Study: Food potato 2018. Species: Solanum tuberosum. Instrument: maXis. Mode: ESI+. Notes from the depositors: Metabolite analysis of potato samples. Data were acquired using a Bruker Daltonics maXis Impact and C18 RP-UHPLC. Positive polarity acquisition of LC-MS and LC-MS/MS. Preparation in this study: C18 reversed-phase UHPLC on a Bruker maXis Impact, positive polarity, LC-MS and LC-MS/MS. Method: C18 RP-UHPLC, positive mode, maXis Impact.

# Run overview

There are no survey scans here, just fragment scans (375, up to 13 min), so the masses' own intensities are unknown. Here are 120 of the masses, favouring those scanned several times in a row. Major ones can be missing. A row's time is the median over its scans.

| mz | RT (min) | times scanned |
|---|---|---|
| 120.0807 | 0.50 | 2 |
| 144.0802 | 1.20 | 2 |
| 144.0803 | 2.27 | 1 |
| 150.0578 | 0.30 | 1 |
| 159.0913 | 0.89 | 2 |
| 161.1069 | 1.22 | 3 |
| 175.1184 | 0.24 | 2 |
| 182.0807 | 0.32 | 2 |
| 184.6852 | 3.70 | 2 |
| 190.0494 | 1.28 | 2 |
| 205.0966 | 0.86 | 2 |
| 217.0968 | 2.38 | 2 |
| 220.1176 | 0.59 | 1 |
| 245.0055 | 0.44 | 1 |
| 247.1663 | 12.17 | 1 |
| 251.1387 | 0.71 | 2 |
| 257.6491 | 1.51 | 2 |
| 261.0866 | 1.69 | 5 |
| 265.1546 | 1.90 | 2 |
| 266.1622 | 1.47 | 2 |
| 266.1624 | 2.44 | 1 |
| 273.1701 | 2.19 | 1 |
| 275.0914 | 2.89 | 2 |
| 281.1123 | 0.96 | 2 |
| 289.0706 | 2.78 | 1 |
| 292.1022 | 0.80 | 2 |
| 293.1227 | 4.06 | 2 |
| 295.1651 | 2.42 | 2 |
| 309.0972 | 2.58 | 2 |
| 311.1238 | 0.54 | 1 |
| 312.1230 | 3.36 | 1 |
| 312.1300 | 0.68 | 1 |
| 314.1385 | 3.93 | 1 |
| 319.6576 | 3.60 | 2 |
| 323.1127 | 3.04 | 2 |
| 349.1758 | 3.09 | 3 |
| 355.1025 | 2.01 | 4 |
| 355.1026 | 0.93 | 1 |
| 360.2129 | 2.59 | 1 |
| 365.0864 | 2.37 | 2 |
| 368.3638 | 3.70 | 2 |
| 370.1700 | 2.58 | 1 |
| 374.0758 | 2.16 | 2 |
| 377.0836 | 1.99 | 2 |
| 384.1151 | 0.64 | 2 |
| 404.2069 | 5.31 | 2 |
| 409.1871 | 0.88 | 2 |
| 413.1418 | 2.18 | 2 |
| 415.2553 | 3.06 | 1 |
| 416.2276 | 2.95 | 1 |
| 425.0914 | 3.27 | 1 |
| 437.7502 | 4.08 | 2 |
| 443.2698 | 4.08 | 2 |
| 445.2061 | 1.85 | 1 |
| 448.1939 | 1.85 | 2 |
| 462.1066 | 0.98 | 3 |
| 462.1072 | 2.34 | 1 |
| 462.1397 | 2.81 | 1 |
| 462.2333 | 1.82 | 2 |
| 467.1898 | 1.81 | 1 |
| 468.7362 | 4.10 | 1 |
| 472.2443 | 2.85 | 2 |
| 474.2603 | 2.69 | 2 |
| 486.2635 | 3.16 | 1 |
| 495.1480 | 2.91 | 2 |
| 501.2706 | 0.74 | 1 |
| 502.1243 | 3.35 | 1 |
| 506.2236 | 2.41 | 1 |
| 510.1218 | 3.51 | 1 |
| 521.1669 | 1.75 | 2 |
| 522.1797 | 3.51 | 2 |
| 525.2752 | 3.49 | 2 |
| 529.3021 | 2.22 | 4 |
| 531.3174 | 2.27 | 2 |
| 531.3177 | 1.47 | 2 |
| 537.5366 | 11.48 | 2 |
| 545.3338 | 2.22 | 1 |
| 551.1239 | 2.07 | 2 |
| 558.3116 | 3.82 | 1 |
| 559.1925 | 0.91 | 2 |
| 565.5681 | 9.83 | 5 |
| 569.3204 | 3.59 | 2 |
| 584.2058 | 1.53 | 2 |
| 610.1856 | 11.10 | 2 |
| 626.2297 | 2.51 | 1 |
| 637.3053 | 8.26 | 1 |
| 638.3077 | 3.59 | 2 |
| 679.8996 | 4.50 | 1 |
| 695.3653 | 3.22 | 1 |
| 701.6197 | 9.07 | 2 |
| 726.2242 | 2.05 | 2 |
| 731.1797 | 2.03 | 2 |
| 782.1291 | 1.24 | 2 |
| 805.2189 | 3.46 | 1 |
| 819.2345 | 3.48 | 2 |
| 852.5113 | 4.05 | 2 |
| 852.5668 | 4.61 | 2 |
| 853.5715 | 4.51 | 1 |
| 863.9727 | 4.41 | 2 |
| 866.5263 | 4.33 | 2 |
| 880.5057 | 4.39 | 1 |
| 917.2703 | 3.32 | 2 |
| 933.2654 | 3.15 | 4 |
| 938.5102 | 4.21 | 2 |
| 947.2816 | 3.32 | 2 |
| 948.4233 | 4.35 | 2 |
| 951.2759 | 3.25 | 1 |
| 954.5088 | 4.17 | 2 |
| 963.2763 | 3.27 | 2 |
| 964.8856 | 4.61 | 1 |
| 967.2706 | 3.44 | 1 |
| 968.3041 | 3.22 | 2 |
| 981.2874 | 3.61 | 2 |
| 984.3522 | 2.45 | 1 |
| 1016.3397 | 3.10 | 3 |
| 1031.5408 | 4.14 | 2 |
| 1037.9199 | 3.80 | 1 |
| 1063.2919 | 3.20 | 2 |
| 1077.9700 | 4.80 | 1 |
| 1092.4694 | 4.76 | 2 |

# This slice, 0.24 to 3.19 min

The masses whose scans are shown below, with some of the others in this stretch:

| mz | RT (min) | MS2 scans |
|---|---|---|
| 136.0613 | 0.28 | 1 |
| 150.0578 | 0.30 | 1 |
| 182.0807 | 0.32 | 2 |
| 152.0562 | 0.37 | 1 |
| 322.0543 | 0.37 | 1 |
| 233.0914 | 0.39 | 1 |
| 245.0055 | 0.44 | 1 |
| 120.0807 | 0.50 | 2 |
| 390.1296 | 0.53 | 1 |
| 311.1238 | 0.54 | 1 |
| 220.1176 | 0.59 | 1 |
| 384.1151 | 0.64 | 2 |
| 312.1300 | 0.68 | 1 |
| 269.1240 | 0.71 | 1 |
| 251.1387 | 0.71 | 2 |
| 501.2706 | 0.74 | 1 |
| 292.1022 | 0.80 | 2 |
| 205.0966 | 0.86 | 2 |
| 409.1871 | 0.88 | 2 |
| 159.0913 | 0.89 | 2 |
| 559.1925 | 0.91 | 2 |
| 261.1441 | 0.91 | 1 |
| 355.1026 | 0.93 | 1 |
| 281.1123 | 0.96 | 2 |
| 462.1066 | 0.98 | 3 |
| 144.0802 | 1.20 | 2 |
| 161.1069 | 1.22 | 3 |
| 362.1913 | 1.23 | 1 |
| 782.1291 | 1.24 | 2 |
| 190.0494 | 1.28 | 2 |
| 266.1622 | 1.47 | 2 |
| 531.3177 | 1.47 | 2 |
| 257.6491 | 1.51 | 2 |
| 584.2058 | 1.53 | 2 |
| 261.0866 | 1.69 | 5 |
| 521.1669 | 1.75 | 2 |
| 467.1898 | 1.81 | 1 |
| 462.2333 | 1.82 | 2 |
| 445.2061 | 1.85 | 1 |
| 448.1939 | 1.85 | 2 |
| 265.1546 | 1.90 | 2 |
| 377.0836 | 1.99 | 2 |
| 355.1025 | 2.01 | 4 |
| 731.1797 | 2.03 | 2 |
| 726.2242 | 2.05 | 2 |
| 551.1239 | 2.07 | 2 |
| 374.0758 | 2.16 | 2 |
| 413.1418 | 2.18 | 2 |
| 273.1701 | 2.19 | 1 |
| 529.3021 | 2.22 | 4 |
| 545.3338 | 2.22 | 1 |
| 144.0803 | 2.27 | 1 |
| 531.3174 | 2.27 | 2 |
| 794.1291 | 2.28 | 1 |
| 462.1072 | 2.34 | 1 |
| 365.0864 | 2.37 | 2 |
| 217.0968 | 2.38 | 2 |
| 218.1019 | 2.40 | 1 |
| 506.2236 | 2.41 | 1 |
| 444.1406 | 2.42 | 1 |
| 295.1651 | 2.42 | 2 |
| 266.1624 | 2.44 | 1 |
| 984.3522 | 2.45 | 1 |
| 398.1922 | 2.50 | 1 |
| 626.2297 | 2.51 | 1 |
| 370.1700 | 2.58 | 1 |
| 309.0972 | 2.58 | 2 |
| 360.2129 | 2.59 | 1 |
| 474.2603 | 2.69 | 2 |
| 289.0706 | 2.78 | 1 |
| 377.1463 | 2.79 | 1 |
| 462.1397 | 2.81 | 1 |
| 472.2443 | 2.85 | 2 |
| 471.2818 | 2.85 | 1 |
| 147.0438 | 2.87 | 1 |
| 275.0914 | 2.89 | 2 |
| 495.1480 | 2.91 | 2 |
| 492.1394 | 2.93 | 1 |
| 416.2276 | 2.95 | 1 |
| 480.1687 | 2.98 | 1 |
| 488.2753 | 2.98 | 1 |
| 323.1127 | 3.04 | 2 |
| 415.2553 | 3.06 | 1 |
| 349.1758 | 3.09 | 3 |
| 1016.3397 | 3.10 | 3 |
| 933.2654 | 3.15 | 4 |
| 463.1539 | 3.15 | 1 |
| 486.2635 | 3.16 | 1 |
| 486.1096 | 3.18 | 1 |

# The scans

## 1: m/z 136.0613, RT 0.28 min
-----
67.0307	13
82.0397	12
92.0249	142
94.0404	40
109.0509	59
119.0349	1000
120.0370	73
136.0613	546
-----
[M+H]+ of Adenine (C5H5N5); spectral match. Nc1ncnc2[nH]cnc12.
Peak assignments: 82.0397 = C3H4N3+ (loss of C2H2N2) | 92.0249 = C4H2N3+ (loss of CH4N2) | 94.0404 = C4H4N3+ (loss of CH2N2) | 109.0509 = C4H5N4+ (loss of HCN) | 119.0349 = C5H3N4+ (loss of NH3) | 136.0613 = precursor

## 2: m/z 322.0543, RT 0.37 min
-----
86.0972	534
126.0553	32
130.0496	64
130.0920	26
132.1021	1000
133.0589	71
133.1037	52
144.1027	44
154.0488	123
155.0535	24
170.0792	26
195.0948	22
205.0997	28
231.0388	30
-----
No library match. No formula scored well. Fragments with one fitting formula: 130.0496 C5H8NO3+, 86.0972 C5H12N+.

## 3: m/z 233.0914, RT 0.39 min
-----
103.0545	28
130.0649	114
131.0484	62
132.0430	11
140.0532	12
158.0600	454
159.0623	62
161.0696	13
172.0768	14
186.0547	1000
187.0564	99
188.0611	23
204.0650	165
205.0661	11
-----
C12H13N2O3+; most likely C12H12N2O3 as [M+H]+. No structure assigned.
Peak assignments: 130.0649 = C9H8N+ (loss of C3H5NO3) | 131.0484 = C9H7O+ (loss of C3H6N2O2) | 158.0600 = C10H8NO+ (loss of C2H5NO2) | 186.0547 = C11H8NO2+ (loss of CH5NO) | 204.0650 = C11H10NO3+ (loss of CH3N)

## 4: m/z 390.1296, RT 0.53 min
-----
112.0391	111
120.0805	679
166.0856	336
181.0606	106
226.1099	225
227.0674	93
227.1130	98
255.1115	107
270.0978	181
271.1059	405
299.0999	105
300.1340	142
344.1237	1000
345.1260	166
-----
C18H20N3O7+; most likely C18H19N3O7 as [M+H]+. No structure assigned. Class: Carboxylic acids and derivatives.
Peak assignments: 112.0391 = C5H6NO2+ | 120.0805 = C8H10N+ | 166.0856 = C9H12NO2+ | 181.0606 = C8H9N2O3+ | 226.1099 = C14H14N2O+• | 227.0674 = C9H11N2O5+ (loss of C9H9NO2) | 255.1115 = C15H15N2O2+ (loss of C3H5NO5) | 270.0978 = C12H16NO6+ (loss of C6H4N2O) | 271.1059 = C15H15N2O3+ (loss of C3H5NO4) | 299.0999 = C13H17NO7+• | 300.1340 = C16H18N3O3+ (loss of C2H2O4) | 344.1237 = C17H18N3O5+ (loss of CH2O2)

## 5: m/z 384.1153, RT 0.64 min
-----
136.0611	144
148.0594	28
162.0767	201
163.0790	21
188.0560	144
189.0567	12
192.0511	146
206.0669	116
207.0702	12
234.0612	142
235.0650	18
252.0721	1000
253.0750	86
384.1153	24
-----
[M+H]+, C14H17N5O8, O=C(O)CC(Nc1ncnc2c1ncn2C1OC(CO)C(O)C1O)C(=O)O, S-N6-succinyladenosine [level 2].
Peak assignments: 148.0594 = C5H10NO4+ | 252.0721 = C9H10N5O4+ from *n1cnc2c(NC(CC(=O)O)C(=O)O)ncnc21 | 384.1153 = precursor

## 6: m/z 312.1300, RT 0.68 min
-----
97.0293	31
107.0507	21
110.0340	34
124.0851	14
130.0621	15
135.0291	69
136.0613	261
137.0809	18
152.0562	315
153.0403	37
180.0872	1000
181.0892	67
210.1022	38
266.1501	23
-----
C12H18N5O5+; most likely C12H17N5O5 as [M+H]+. No structure assigned. Class: Purine nucleosides.
Peak assignments: 180.0872 = C7H10N5O+ (loss of C5H8O4)

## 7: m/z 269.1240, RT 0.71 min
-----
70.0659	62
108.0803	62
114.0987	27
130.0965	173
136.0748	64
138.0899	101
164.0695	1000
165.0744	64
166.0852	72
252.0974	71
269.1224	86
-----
C11H17N4O4+; most likely C11H16N4O4 as [M+H]+. No structure assigned. Class: Carboxylic acids and derivatives.
Peak assignments: 70.0659 = C4H8N+ (loss of C7H9N3O4) | 108.0803 = C7H10N+ (loss of C4H7N3O4) | 130.0965 = C5H12N3O+ (loss of C6H5NO3) | 136.0748 = C8H10NO+ (loss of C3H7N3O3) | 138.0899 = C6H10N4+• | 164.0695 = C9H10NO2+ (loss of C2H7N3O2) | 166.0852 = C9H12NO2+ (loss of C2H5N3O2) | 252.0974 = C11H14N3O4+ (loss of NH3) | 269.1224 = precursor

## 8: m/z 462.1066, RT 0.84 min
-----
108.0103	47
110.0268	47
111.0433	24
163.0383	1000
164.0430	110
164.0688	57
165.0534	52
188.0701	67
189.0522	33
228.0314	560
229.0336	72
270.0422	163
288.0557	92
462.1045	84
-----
C18H24NO11S+; most likely C18H23NO11S as [M+H]+. No structure assigned.
Peak assignments: 108.0103 = C2H6NO2S+ | 110.0268 = C2H8NO2S+ | 163.0383 = C9H7O3+ | 165.0534 = C9H9O3+ | 188.0701 = C11H10NO2+ | 228.0314 = C9H10NO4S+ | 270.0422 = C11H12NO5S+ (loss of C7H12O6) | 288.0557 = C7H14NO11+ (loss of C11H10S) | 462.1045 = precursor

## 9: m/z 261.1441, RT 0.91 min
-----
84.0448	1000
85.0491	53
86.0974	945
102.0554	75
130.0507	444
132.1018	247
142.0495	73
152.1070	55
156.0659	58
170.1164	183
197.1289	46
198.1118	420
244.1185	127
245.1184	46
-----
C11H20N2O5, seen as [M+H]+. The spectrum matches gamma-Glutamylleucine, C(CC(C)C)(N=C(O)CCC(N)C(=O)O)C(=O)O (MSI level 2). A positional isomer or stereoisomer could give the same spectrum. (Organic acids and derivatives > Carboxylic acids and derivatives).
Peak assignments: 84.0448 = C4H6NO+ (loss of C7H15NO4) | 86.0974 = C5H12N+ (loss of C6H9NO5) | 130.0507 = C5H8NO3+ (loss of C6H13NO2) | 132.1018 = C6H14NO2+ (loss of C5H7NO3) | 142.0495 = C6H8NO3+ (loss of C5H13NO2) | 152.1070 = C9H14NO+ (loss of C2H7NO4) | 170.1164 = C9H16NO2+ (loss of C2H5NO3) | 197.1289 = C10H17N2O2+ (loss of CH2O2 + H2O) | 198.1118 = C10H16NO3+ (loss of CH5NO2)

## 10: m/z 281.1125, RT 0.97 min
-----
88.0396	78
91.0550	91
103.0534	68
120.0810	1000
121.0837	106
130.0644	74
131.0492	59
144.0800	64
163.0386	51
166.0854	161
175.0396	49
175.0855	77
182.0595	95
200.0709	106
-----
Putatively Asp-Phe (C13H16N2O5, [M+H]+): NC(CC(=O)O)C(O)=NC(Cc1ccccc1)C(=O)O Isomers are not excluded.
Peak assignments: 88.0396 = C3H6NO2+ (loss of C10H11NO3) | 91.0550 = C7H7+ benzyl/tropylium | 103.0534 = C8H7+ (loss of C5H10N2O5) | 120.0810 = C8H10N+ phenylalanine immonium | 130.0644 = C9H8N+ (loss of C4H9NO5) | 131.0492 = C9H7O+ (loss of C4H10N2O4) | 144.0800 = C10H10N+ (loss of C3H7NO5) | 166.0854 = C9H12NO2+ (loss of C4H5NO3) | 175.0855 = C10H11N2O+ (loss of C3H6O4) | 182.0595 = C12H8NO+ | 200.0709 = C12H10NO2+

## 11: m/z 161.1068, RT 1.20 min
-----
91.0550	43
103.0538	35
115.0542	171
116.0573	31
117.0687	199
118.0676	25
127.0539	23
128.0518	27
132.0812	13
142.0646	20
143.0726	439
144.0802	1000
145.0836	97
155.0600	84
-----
[M+H]+ of C10H12N2, probably Tryptamine, NCCc1c[nH]c2ccccc12. Class: Indoles and derivatives.
Structure candidates for C10H12N2 [M+H]+, most likely first: Tryptamine, NCCc1c[nH]c2ccccc12 (83%) | other (17%)
Peak assignments: 91.0550 = C7H7+ (loss of C3H6N2) | 115.0542 = C9H7+ (loss of CH6N2) | 117.0687 = C9H9+ (loss of CH4N2) | 143.0726 = C10H9N+• | 144.0802 = C10H10N+ (loss of NH3)

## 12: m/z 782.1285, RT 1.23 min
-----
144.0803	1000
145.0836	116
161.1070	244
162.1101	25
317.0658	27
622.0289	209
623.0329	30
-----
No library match. No formula scored well. Fragments with one fitting formula: 161.1070 C10H13N2+, 144.0803 C10H10N+.

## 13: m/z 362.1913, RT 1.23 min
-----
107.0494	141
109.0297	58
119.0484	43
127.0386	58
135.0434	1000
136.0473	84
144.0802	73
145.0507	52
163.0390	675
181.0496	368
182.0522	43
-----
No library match. No formula scored well. Fragments with one fitting formula: 144.0802 C10H10N+, 107.0494 C7H7O+.

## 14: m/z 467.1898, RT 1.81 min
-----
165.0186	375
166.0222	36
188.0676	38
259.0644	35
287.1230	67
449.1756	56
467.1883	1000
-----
C21H32NaO10+; most likely C21H32O10 as [M+Na]+. No structure assigned. Class: Prenol lipids. Another ion of the same compound would help confirm this.
Peak assignments: 165.0186 = C8H5O4+ | 259.0644 = C7H15O10+ | 287.1230 = C15H20NaO4+ (loss of C6H12O6) | 449.1756 = C21H30NaO9+ (loss of H2O) | 467.1883 = precursor

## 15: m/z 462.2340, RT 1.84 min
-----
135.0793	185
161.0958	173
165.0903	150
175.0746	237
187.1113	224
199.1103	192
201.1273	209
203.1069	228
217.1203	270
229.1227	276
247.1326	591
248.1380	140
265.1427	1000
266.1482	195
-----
Appears at about the same time as scan 14, and the two masses fit one molecule, C21H32O10, as [M+Na]+ there and [M+NH4]+ here. [M+NH4]+ of C21H32O10; a weak lead is dihydrophaseic acid 4-O-glucoside, CC(C=CC1(O)C2(C)COC1(C)CC(OC1OC(CO)C(O)C(O)C1O)C2)=CC(=O)O or something close to it. Class: Prenol lipids.
Structure candidates for C21H32O10 [M+NH4]+, most likely first: dihydrophaseic acid 4-O-glucoside, CC(C=CC1(O)C2(C)COC1(C)CC(OC1OC(CO)C(O)C(O)C1O)C2)=CC(=O)O (42%) | CC1C2(OC3OC(CO)C(O)C(O)C3O)CC34CC(=O)OC3(CC(O)C4C)C1(C)CO2 (11%) | other (47%)
Peak assignments: 135.0793 = C9H11O+ | 161.0958 = C11H13O+ | 165.0903 = C10H13O2+ | 175.0746 = C11H11O2+ | 187.1113 = C13H15O+ | 199.1103 = C14H15O+ | 201.1273 = C14H17O+ | 203.1069 = C13H15O2+ | 217.1203 = C14H17O2+ | 229.1227 = C15H17O2+ | 247.1326 = C15H19O3+ | 265.1427 = C15H21O4+ (loss of C6H15NO6)

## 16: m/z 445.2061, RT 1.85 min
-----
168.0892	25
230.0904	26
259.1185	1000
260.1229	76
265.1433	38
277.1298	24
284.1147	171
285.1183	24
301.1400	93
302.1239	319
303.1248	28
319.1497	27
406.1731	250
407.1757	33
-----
Appears at about the same time as scan 14, and together they fit one molecule, C21H32O10, as [M+Na]+ there and [M+H]+ here. [M+H]+ of C21H32O10; a weak lead is dihydrophaseic acid 4-O-glucoside, CC(C=CC1(O)C2(C)COC1(C)CC(OC1OC(CO)C(O)C(O)C1O)C2)=CC(=O)O or something close to it. This scan alone may not settle the call.
Structure candidates for C21H32O10 [M+H]+, most likely first: dihydrophaseic acid 4-O-glucoside, CC(C=CC1(O)C2(C)COC1(C)CC(OC1OC(CO)C(O)C(O)C1O)C2)=CC(=O)O (22%) | other (78%)
Peak assignments: 259.1185 = C12H19O6+ (loss of C9H14O4)

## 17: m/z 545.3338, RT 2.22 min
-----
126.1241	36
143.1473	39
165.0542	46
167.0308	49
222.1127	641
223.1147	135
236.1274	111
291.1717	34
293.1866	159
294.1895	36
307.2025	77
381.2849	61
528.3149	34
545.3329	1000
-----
C29H45N4O6+; most likely C29H44N4O6 as [M+H]+. No structure assigned. Class: Phenols.
Peak assignments: 165.0542 = C9H9O3+ | 222.1127 = C12H16NO3+ | 236.1274 = C13H18NO3+ | 293.1866 = C16H25N2O3+ | 307.2025 = C17H27N2O3+ | 381.2849 = C20H37N4O3+ (loss of C9H8O3) | 545.3329 = precursor

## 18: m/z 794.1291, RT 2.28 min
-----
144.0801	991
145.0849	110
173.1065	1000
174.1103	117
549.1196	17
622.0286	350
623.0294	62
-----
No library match. No formula scored well. Fragments with one fitting formula: 173.1065 C11H13N2+, 144.0801 C10H10N+.

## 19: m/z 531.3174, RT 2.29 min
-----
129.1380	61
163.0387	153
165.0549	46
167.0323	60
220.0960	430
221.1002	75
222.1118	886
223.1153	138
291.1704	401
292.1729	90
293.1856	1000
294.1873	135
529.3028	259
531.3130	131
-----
[M+H]+ of C28H42N4O6, probably Kukoamine A, O=C(CCc1ccc(O)c(O)c1)NCCCNCCCCNCCCNC(=O)CCc1ccc(O)c(O)c1. Class: Phenols.
Structure candidates for C28H42N4O6 [M+H]+, most likely first: Kukoamine A, O=C(CCc1ccc(O)c(O)c1)NCCCNCCCCNCCCNC(=O)CCc1ccc(O)c(O)c1 (72%) | Kukoamine B, NCCCN(CCCCNCCCNC(=O)CCc1ccc(O)c(O)c1)C(=O)CCc1ccc(O)c(O)c1 (21%) | Kukoamine C, NCCCN(CCCCN(CCCN)C(=O)CCc1ccc(O)c(O)c1)C(=O)CCc1ccc(O)c(O)c1 (3%) | other (4%)
Peak assignments: 129.1380 = C7H17N2+ | 163.0387 = C9H7O3+ | 165.0549 = C9H9O3+ from *C(=O)CCc1ccc(O)c(O)c1 | 220.0960 = C12H14NO3+ | 222.1118 = C12H16NO3+ from *CCCNC(=O)CCc1ccc(O)c(O)c1 | 291.1704 = C16H23N2O3+ | 293.1856 = C16H25N2O3+ from *CCCCNCCCNC(=O)CCc1ccc(O)c(O)c1 | 531.3130 = precursor

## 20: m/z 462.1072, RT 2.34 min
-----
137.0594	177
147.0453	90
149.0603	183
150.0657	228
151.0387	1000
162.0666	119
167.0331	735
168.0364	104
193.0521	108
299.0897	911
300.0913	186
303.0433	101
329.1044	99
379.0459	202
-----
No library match. No formula scored well.

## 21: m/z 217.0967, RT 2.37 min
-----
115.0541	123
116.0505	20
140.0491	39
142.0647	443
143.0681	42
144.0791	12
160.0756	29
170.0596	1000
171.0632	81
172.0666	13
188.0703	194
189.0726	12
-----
C12H13N2O2+; most likely C12H12N2O2 as [M+H]+. No structure assigned.
Structure candidates for C12H12N2O2 [M+H]+, most likely first: 2,3,4,5-tetrahydro-1H-pyrido[4,3-b]indole-6-carboxylic acid, O=C(O)c1cccc2c3c([nH]c12)CCNC3 (10%) | other (90%)
Peak assignments: 115.0541 = C9H7+ (loss of C3H6N2O2) | 142.0647 = C10H8N+ (loss of C2H5NO2) | 170.0596 = C11H8NO+ (loss of CH5NO) | 188.0703 = C11H10NO2+ (loss of CH3N)

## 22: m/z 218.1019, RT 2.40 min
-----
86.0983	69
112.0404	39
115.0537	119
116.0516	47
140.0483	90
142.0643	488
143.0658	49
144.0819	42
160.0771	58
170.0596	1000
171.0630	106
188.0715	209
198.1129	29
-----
C12H13N2O2+; most likely C12H12N2O2 as [M+H]+. No structure assigned. The selected precursor is its M+1 isotope peak.

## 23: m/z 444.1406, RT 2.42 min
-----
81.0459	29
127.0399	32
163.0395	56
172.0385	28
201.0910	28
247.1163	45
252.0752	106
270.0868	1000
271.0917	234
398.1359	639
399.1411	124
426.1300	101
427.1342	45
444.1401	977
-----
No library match. Candidate ion formulas, none certain: C21H22N3O8+ 0.61. If right, neutral C21H21N3O8, [M+H]+. Assuming C21H22N3O8+: assigned product ions: 426.1300 C21H20N3O7+, 398.1359 C20H20N3O6+, 270.0868 C14H12N3O3+, 252.0752 C14H10N3O2+, 163.0395 C9H7O3+. Neutral losses: H2O to 426.1300, CH2O2 to 398.1359.

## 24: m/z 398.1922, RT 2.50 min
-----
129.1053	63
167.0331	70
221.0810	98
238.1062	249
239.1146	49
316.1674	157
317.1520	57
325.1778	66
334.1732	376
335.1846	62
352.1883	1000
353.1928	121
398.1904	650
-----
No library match. Candidate ion formulas, none certain: C21H29NNaO5+ 0.10. Neutral losses: CH2O2 to 352.1883.

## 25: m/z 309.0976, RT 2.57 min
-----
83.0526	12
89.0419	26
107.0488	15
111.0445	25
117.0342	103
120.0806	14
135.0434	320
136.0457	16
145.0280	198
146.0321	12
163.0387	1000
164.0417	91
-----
Composition C15H17O7+; not identified further. Class: Cinnamic acids and derivatives.
Peak assignments: 117.0342 = C8H5O+ (loss of C7H12O6) | 135.0434 = C8H7O2+ (loss of C7H10O5) | 145.0280 = C9H5O2+ (loss of C6H12O5) | 163.0387 = C9H7O3+ (loss of C6H10O4)

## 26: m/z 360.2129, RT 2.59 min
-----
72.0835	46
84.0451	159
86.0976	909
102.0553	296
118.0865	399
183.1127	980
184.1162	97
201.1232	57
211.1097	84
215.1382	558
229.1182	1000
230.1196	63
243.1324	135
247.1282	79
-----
C16H30N3O6+; most likely C16H29N3O6 as [M+H]+. No structure assigned.
Structure candidates for C16H29N3O6 [M+H]+, most likely first: Ile-Glu-Val, CCC(C)C(N)C(=O)NC(CCC(=O)O)C(=O)NC(C(=O)O)C(C)C (11%) | Leu-Glu-Val, CC(C)CC(N)C(=O)NC(CCC(=O)O)C(=O)NC(C(=O)O)C(C)C (6%) | other (83%)
Peak assignments: 84.0451 = C4H6NO+ | 102.0553 = C4H8NO2+ | 118.0865 = C5H12NO2+ | 183.1127 = C9H15N2O2+ (loss of C7H15NO4) | 201.1232 = C9H17N2O3+ (loss of C7H13NO3) | 215.1382 = C10H19N2O3+ (loss of C6H11NO3) | 229.1182 = C10H17N2O4+ (loss of C6H13NO2) | 243.1324 = C11H19N2O4+ (loss of C5H11NO2) | 247.1282 = C10H19N2O5+ (loss of C6H11NO)

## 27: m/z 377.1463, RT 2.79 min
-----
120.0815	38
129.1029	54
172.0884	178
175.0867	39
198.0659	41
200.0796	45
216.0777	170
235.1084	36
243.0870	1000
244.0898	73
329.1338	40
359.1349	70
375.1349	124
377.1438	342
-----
Tentative: Riboflavin (C17H20N4O6, [M+H]+), Cc1cc2nc3c(O)nc(=O)nc-3n(CC(O)C(O)C(O)CO)c2cc1C, or a close isomer.
Peak assignments: 172.0884 = C12H12O+• | 198.0659 = C11H8N3O+ (loss of C6H13NO5) | 359.1349 = C17H19N4O5+ (loss of H2O) | 377.1438 = precursor

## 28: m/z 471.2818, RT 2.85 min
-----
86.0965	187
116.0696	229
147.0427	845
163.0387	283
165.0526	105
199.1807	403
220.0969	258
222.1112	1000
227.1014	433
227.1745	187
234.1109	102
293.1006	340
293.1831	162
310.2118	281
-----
C22H39N4O7+; most likely C22H38N4O7 as [M+H]+. No structure assigned.
Structure candidates for C22H38N4O7 [M+H]+, most likely first: CC(C)CC(N)C(=O)NC(CC(C)C)C(=O)NC(CCC(=O)O)C(=O)N1CCCC1C(=O)O (in silico) (4%) | CCC(C)C(NC(=O)C(N)CC(C)C)C(=O)NC(CCC(=O)O)C(=O)N1CCCC1C(=O)O (in silico) (4%) | CCC(C)C(N)C(=O)NC(CC(C)C)C(=O)NC(CCC(=O)O)C(=O)N1CCCC1C(=O)O (in silico) (3%) | other (89%)
Peak assignments: 86.0965 = C5H12N+ | 116.0696 = C5H10NO2+ | 163.0387 = C9H7O3+ | 165.0526 = C7H7N3O2+• | 199.1807 = C11H23N2O+ | 220.0969 = C12H14NO3+ | 222.1112 = C12H16NO3+ | 227.1014 = C10H15N2O4+ | 227.1745 = C12H23N2O2+ | 310.2118 = C16H28N3O3+ (loss of C6H11NO4)

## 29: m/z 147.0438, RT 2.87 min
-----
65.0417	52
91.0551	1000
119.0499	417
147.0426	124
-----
Composition C9H7O2+; not identified further. May be an in-source fragment.
Peak assignments: 91.0551 = C7H7+ (loss of C2O2) | 119.0499 = C8H7O+ (loss of CO) | 147.0426 = precursor

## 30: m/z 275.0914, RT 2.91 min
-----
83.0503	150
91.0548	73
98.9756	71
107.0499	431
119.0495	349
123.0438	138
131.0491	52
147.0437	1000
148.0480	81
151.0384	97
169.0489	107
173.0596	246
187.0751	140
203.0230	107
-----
Composition C15H15O5+; not identified further.
Peak assignments: 91.0548 = C7H7+ (loss of C8H8O5) | 107.0499 = C7H7O+ (loss of C8H8O4) | 119.0495 = C8H7O+ (loss of C7H8O4) | 123.0438 = C7H7O2+ (loss of C8H8O3) | 131.0491 = C9H7O+ (loss of C6H8O4) | 147.0437 = C9H7O2+ (loss of C6H8O3) | 151.0384 = C8H7O3+ (loss of C7H8O2) | 169.0489 = C8H9O4+ (loss of C7H6O) | 173.0596 = C11H9O2+ (loss of C4H6O3) | 187.0751 = C12H11O2+ (loss of C3H4O3)

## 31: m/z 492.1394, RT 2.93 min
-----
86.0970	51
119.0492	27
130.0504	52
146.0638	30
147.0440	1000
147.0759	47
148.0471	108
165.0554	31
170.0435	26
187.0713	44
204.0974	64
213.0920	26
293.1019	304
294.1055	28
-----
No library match. No formula scored well. Fragments with one fitting formula: 130.0504 C5H8NO3+, 86.0970 C5H12N+.

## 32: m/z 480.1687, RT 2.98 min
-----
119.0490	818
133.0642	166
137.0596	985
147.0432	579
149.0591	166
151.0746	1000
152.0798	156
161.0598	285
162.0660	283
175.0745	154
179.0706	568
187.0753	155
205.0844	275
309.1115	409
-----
C23H30NO8S+; most likely C23H29NO8S as [M+H]+. No structure assigned.
Structure candidates for C23H29NO8S [M+H]+, most likely first: COc1cc(C(SCC(N)C(=O)O)C(CO)Oc2ccc(C=CCO)cc2OC)ccc1O (in silico) (16%) | other (84%)
Peak assignments: 119.0490 = C8H7O+ | 133.0642 = C9H9O+ | 137.0596 = C8H9O2+ | 147.0432 = C9H7O2+ | 149.0591 = C9H9O2+ | 151.0746 = C9H11O2+ | 161.0598 = C10H9O2+ | 175.0745 = C11H11O2+ | 179.0706 = C10H11O3+ | 187.0753 = C12H11O2+ | 205.0844 = C12H13O3+ | 309.1115 = C19H17O4+

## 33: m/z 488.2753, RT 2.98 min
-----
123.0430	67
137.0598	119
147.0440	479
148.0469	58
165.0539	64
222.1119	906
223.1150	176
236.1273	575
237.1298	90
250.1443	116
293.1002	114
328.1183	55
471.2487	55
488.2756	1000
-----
Composition C26H38N3O6+; not identified further.
Peak assignments: 123.0430 = C7H7O2+ | 137.0598 = C8H9O2+ | 147.0440 = C9H7O2+ | 165.0539 = C9H9O3+ | 222.1119 = C12H16NO3+ | 236.1273 = C13H18NO3+ | 250.1443 = C14H20NO3+ | 328.1183 = C18H18NO5+ (loss of C8H20N2O) | 471.2487 = C26H35N2O6+ (loss of NH3) | 488.2756 = precursor

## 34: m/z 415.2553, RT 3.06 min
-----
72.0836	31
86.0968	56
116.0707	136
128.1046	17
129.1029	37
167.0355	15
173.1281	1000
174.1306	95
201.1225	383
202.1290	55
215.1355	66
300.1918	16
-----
C19H35N4O6+; most likely C19H34N4O6 as [M+H]+. No structure assigned.
Structure candidates for C19H34N4O6 [M+H]+, most likely first: CC(C)CC(NC(=O)C(N)CO)C(=O)NC(C(=O)N1CCCC1C(=O)O)C(C)C (in silico) (6%) | CCC(C)C(NC(=O)C(N)CO)C(=O)NC(C(=O)N1CCCC1C(=O)O)C(C)C (in silico) (5%) | other (89%)
Peak assignments: 86.0968 = C5H12N+ | 116.0707 = C5H10NO2+ | 173.1281 = C8H17N2O2+ | 201.1225 = C9H17N2O3+

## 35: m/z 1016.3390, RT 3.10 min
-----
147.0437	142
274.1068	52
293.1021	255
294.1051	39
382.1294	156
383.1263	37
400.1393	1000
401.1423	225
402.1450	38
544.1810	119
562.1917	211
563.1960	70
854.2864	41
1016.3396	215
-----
Level 3: related to the [M]+ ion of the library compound, COc1cc(-c2[o+]c3cccc(OC4OC(CO)C(O)C(O)C4O)c3cc2OC2OC(COC3OC(C)C(OC(=O)C=Cc4ccc(O)cc4)C(O)C3O)C(O)C(O)C2O)cc(O)c1O, with +C5H9NO (+99.0684 Da). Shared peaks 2, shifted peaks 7. Ion formula C48H58NO23+. The formula is firmer than the structure.
Peak assignments: 147.0437 = C9H7O2+ | 293.1021 = C15H17O6+ | 400.1393 = C21H22NO7+ | 562.1917 = C27H32NO12+ | 854.2864 = C42H48NO18+ (loss of C6H10O5) | 1016.3396 = precursor

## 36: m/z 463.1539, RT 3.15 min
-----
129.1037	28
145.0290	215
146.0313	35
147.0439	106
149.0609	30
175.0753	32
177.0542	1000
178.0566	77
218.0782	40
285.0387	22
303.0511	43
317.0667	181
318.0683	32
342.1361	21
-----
C22H27N2O7S+; most likely C22H26N2O7S as [M+H]+. No structure assigned. Class: Carboxylic acids and derivatives.
Structure candidates for C22H26N2O7S [M+H]+, most likely first: COc1cc(C=CC(=O)NCC(SCC(N)C(=O)O)c2ccc(O)c(OC)c2)ccc1O (in silico) (14%) | other (86%)
Peak assignments: 145.0290 = C9H5O2+ | 147.0439 = C9H7O2+ | 177.0542 = C10H9O3+

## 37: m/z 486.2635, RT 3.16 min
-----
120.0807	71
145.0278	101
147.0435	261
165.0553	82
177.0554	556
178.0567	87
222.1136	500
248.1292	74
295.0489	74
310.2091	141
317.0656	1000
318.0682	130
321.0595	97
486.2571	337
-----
C26H36N3O6+; most likely C26H35N3O6 as [M+H]+. No structure assigned.
Structure candidates for C26H35N3O6 [M+H]+, most likely first: COc1cc(C=CC(=O)NCCCCNCCCNC(=O)CCc2ccc(O)c(O)c2)ccc1O (in silico) (17%) | other (83%)
Peak assignments: 120.0807 = C8H10N+ | 145.0278 = C9H5O2+ | 147.0435 = C9H7O2+ | 165.0553 = C9H9O3+ | 177.0554 = C10H9O3+ | 222.1136 = C12H16NO3+ | 248.1292 = C14H18NO3+ | 317.0656 = C14H11N3O6+• | 486.2571 = precursor

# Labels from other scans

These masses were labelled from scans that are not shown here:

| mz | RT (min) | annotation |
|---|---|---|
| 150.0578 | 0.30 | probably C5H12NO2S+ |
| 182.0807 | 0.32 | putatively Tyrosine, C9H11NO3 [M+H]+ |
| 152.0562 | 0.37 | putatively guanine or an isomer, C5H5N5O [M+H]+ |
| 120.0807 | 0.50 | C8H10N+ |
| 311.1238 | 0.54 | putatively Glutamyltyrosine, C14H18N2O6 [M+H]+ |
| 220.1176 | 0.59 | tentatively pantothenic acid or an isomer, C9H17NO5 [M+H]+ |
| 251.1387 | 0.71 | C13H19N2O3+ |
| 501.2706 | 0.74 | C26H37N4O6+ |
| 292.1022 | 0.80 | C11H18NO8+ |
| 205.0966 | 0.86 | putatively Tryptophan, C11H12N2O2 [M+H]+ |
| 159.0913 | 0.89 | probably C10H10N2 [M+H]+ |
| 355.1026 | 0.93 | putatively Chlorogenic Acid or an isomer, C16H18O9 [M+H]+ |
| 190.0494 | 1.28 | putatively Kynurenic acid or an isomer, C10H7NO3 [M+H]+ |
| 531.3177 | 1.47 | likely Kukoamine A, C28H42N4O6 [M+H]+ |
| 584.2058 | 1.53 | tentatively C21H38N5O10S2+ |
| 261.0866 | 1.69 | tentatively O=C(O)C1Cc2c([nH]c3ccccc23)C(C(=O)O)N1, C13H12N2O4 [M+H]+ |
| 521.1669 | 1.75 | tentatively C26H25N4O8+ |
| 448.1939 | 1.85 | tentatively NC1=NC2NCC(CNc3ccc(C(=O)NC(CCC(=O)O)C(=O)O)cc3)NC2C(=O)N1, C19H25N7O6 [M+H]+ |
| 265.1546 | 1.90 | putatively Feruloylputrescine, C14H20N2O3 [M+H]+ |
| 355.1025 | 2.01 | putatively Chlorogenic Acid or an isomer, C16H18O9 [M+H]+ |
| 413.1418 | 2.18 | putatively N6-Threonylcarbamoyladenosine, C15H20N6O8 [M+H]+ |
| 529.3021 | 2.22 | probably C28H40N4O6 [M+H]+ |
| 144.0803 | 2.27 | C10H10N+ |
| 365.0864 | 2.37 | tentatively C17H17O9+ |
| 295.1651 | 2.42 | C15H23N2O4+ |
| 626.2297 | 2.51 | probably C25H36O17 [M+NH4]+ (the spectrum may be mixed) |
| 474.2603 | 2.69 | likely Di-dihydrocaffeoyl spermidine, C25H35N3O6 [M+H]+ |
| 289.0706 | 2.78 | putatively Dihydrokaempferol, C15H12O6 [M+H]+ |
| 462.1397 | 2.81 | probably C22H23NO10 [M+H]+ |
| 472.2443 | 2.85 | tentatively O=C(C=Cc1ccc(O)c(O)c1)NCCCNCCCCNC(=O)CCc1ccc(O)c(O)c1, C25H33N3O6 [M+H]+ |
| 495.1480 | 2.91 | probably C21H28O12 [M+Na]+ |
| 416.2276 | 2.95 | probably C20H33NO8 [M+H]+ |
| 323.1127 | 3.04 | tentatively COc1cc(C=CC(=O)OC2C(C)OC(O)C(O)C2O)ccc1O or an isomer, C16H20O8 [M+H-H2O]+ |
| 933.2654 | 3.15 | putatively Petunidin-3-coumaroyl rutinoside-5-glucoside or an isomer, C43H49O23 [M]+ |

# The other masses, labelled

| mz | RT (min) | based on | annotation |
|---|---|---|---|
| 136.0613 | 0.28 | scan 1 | putatively Adenine, C5H5N5 [M+H]+ |
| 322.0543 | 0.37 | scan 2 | unlabelled |
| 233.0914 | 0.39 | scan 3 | probably C12H12N2O3 [M+H]+ |
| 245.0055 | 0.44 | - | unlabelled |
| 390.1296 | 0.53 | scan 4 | probably C18H19N3O7 [M+H]+ |
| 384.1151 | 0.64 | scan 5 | putatively S-N6-succinyladenosine, C14H17N5O8 [M+H]+ |
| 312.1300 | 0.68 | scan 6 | probably C12H17N5O5 [M+H]+ |
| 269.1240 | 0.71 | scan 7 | probably C11H16N4O4 [M+H]+ |
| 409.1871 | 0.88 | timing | probably [2M+H]+ of the molecule that gives 205.0966 (putatively Tryptophan) |
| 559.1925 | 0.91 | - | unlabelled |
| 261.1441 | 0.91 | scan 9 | putatively gamma-Glutamylleucine or an isomer, C11H20N2O5 [M+H]+ |
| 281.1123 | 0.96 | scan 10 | putatively Asp-Phe, C13H16N2O5 [M+H]+ |
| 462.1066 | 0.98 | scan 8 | probably C18H23NO11S [M+H]+ |
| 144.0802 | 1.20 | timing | probably [M+H-NH3]+ of the molecule that gives 161.1069 (likely Tryptamine) |
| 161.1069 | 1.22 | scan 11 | likely Tryptamine, C10H12N2 [M+H]+ |
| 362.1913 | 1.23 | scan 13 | unlabelled |
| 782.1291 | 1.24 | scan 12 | unlabelled |
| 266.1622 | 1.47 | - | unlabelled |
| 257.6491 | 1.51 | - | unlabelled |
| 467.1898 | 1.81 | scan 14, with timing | probably [M+Na]+ of the molecule that gives 445.2061 (tentatively dihydrophaseic acid 4-O-glucoside or an isomer) |
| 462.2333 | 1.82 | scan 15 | tentatively dihydrophaseic acid 4-O-glucoside or an isomer, C21H32O10 [M+NH4]+ |
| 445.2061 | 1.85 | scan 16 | tentatively dihydrophaseic acid 4-O-glucoside or an isomer, C21H32O10 [M+H]+ |
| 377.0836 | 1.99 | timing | probably [M+Na]+ of the molecule that gives 355.1025 (putatively Chlorogenic Acid or an isomer) |
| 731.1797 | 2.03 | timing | probably [2M+Na]+ of the molecule that gives 355.1025 (putatively Chlorogenic Acid or an isomer) |
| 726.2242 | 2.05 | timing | probably [2M+NH4]+ of the molecule that gives 355.1025 (putatively Chlorogenic Acid or an isomer) |
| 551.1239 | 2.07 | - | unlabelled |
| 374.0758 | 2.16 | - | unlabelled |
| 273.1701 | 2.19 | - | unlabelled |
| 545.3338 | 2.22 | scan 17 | probably C29H44N4O6 [M+H]+ |
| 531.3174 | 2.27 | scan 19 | likely Kukoamine A, C28H42N4O6 [M+H]+ |
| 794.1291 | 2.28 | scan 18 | unlabelled |
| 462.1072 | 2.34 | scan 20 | unlabelled |
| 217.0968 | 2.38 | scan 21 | probably C12H12N2O2 [M+H]+ |
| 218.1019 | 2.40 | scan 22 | perhaps an isotope peak of C12H13N2O2+ |
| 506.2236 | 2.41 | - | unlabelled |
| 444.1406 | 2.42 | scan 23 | unlabelled |
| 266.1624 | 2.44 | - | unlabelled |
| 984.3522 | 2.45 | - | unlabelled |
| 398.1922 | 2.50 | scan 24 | unlabelled |
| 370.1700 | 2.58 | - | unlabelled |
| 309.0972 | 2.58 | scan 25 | C15H17O7+ |
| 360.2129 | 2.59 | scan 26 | probably C16H29N3O6 [M+H]+ |
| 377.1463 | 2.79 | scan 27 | tentatively Riboflavin or an isomer, C17H20N4O6 [M+H]+ |
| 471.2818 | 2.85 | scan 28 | probably C22H38N4O7 [M+H]+ |
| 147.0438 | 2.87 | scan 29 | C9H7O2+ |
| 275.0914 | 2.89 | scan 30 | C15H15O5+ |
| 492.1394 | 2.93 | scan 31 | unlabelled |
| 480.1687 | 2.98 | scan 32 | probably C23H29NO8S [M+H]+ |
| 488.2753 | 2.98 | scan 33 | C26H38N3O6+ |
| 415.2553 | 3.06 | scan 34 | probably C19H34N4O6 [M+H]+ |
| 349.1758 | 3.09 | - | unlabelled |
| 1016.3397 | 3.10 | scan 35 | C48H58NO23+ |
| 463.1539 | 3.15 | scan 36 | probably C22H26N2O7S [M+H]+ |
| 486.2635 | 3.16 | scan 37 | probably C26H35N3O6 [M+H]+ |
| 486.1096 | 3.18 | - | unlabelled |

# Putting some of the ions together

- At 0.86 min, 2 masses probably come from one molecule, putatively Tryptophan (C11H12N2O2): 205.0966 [M+H]+ and 409.1871 [2M+H]+.
- At 1.22 min, 2 masses probably come from one molecule, likely Tryptamine (C10H12N2): 161.1069 [M+H]+ and 144.0802 [M+H-NH3]+.
- At 1.85 min, 2 masses probably come from one molecule, tentatively dihydrophaseic acid 4-O-glucoside or an isomer (C21H32O10): 445.2061 [M+H]+ and 467.1898 [M+Na]+.
- At 2.01 min, 4 masses probably come from one molecule, putatively Chlorogenic Acid or an isomer (C16H18O9): 355.1025 [M+H]+, 377.0836 [M+Na]+, 731.1797 [2M+Na]+ and 726.2242 [2M+NH4]+.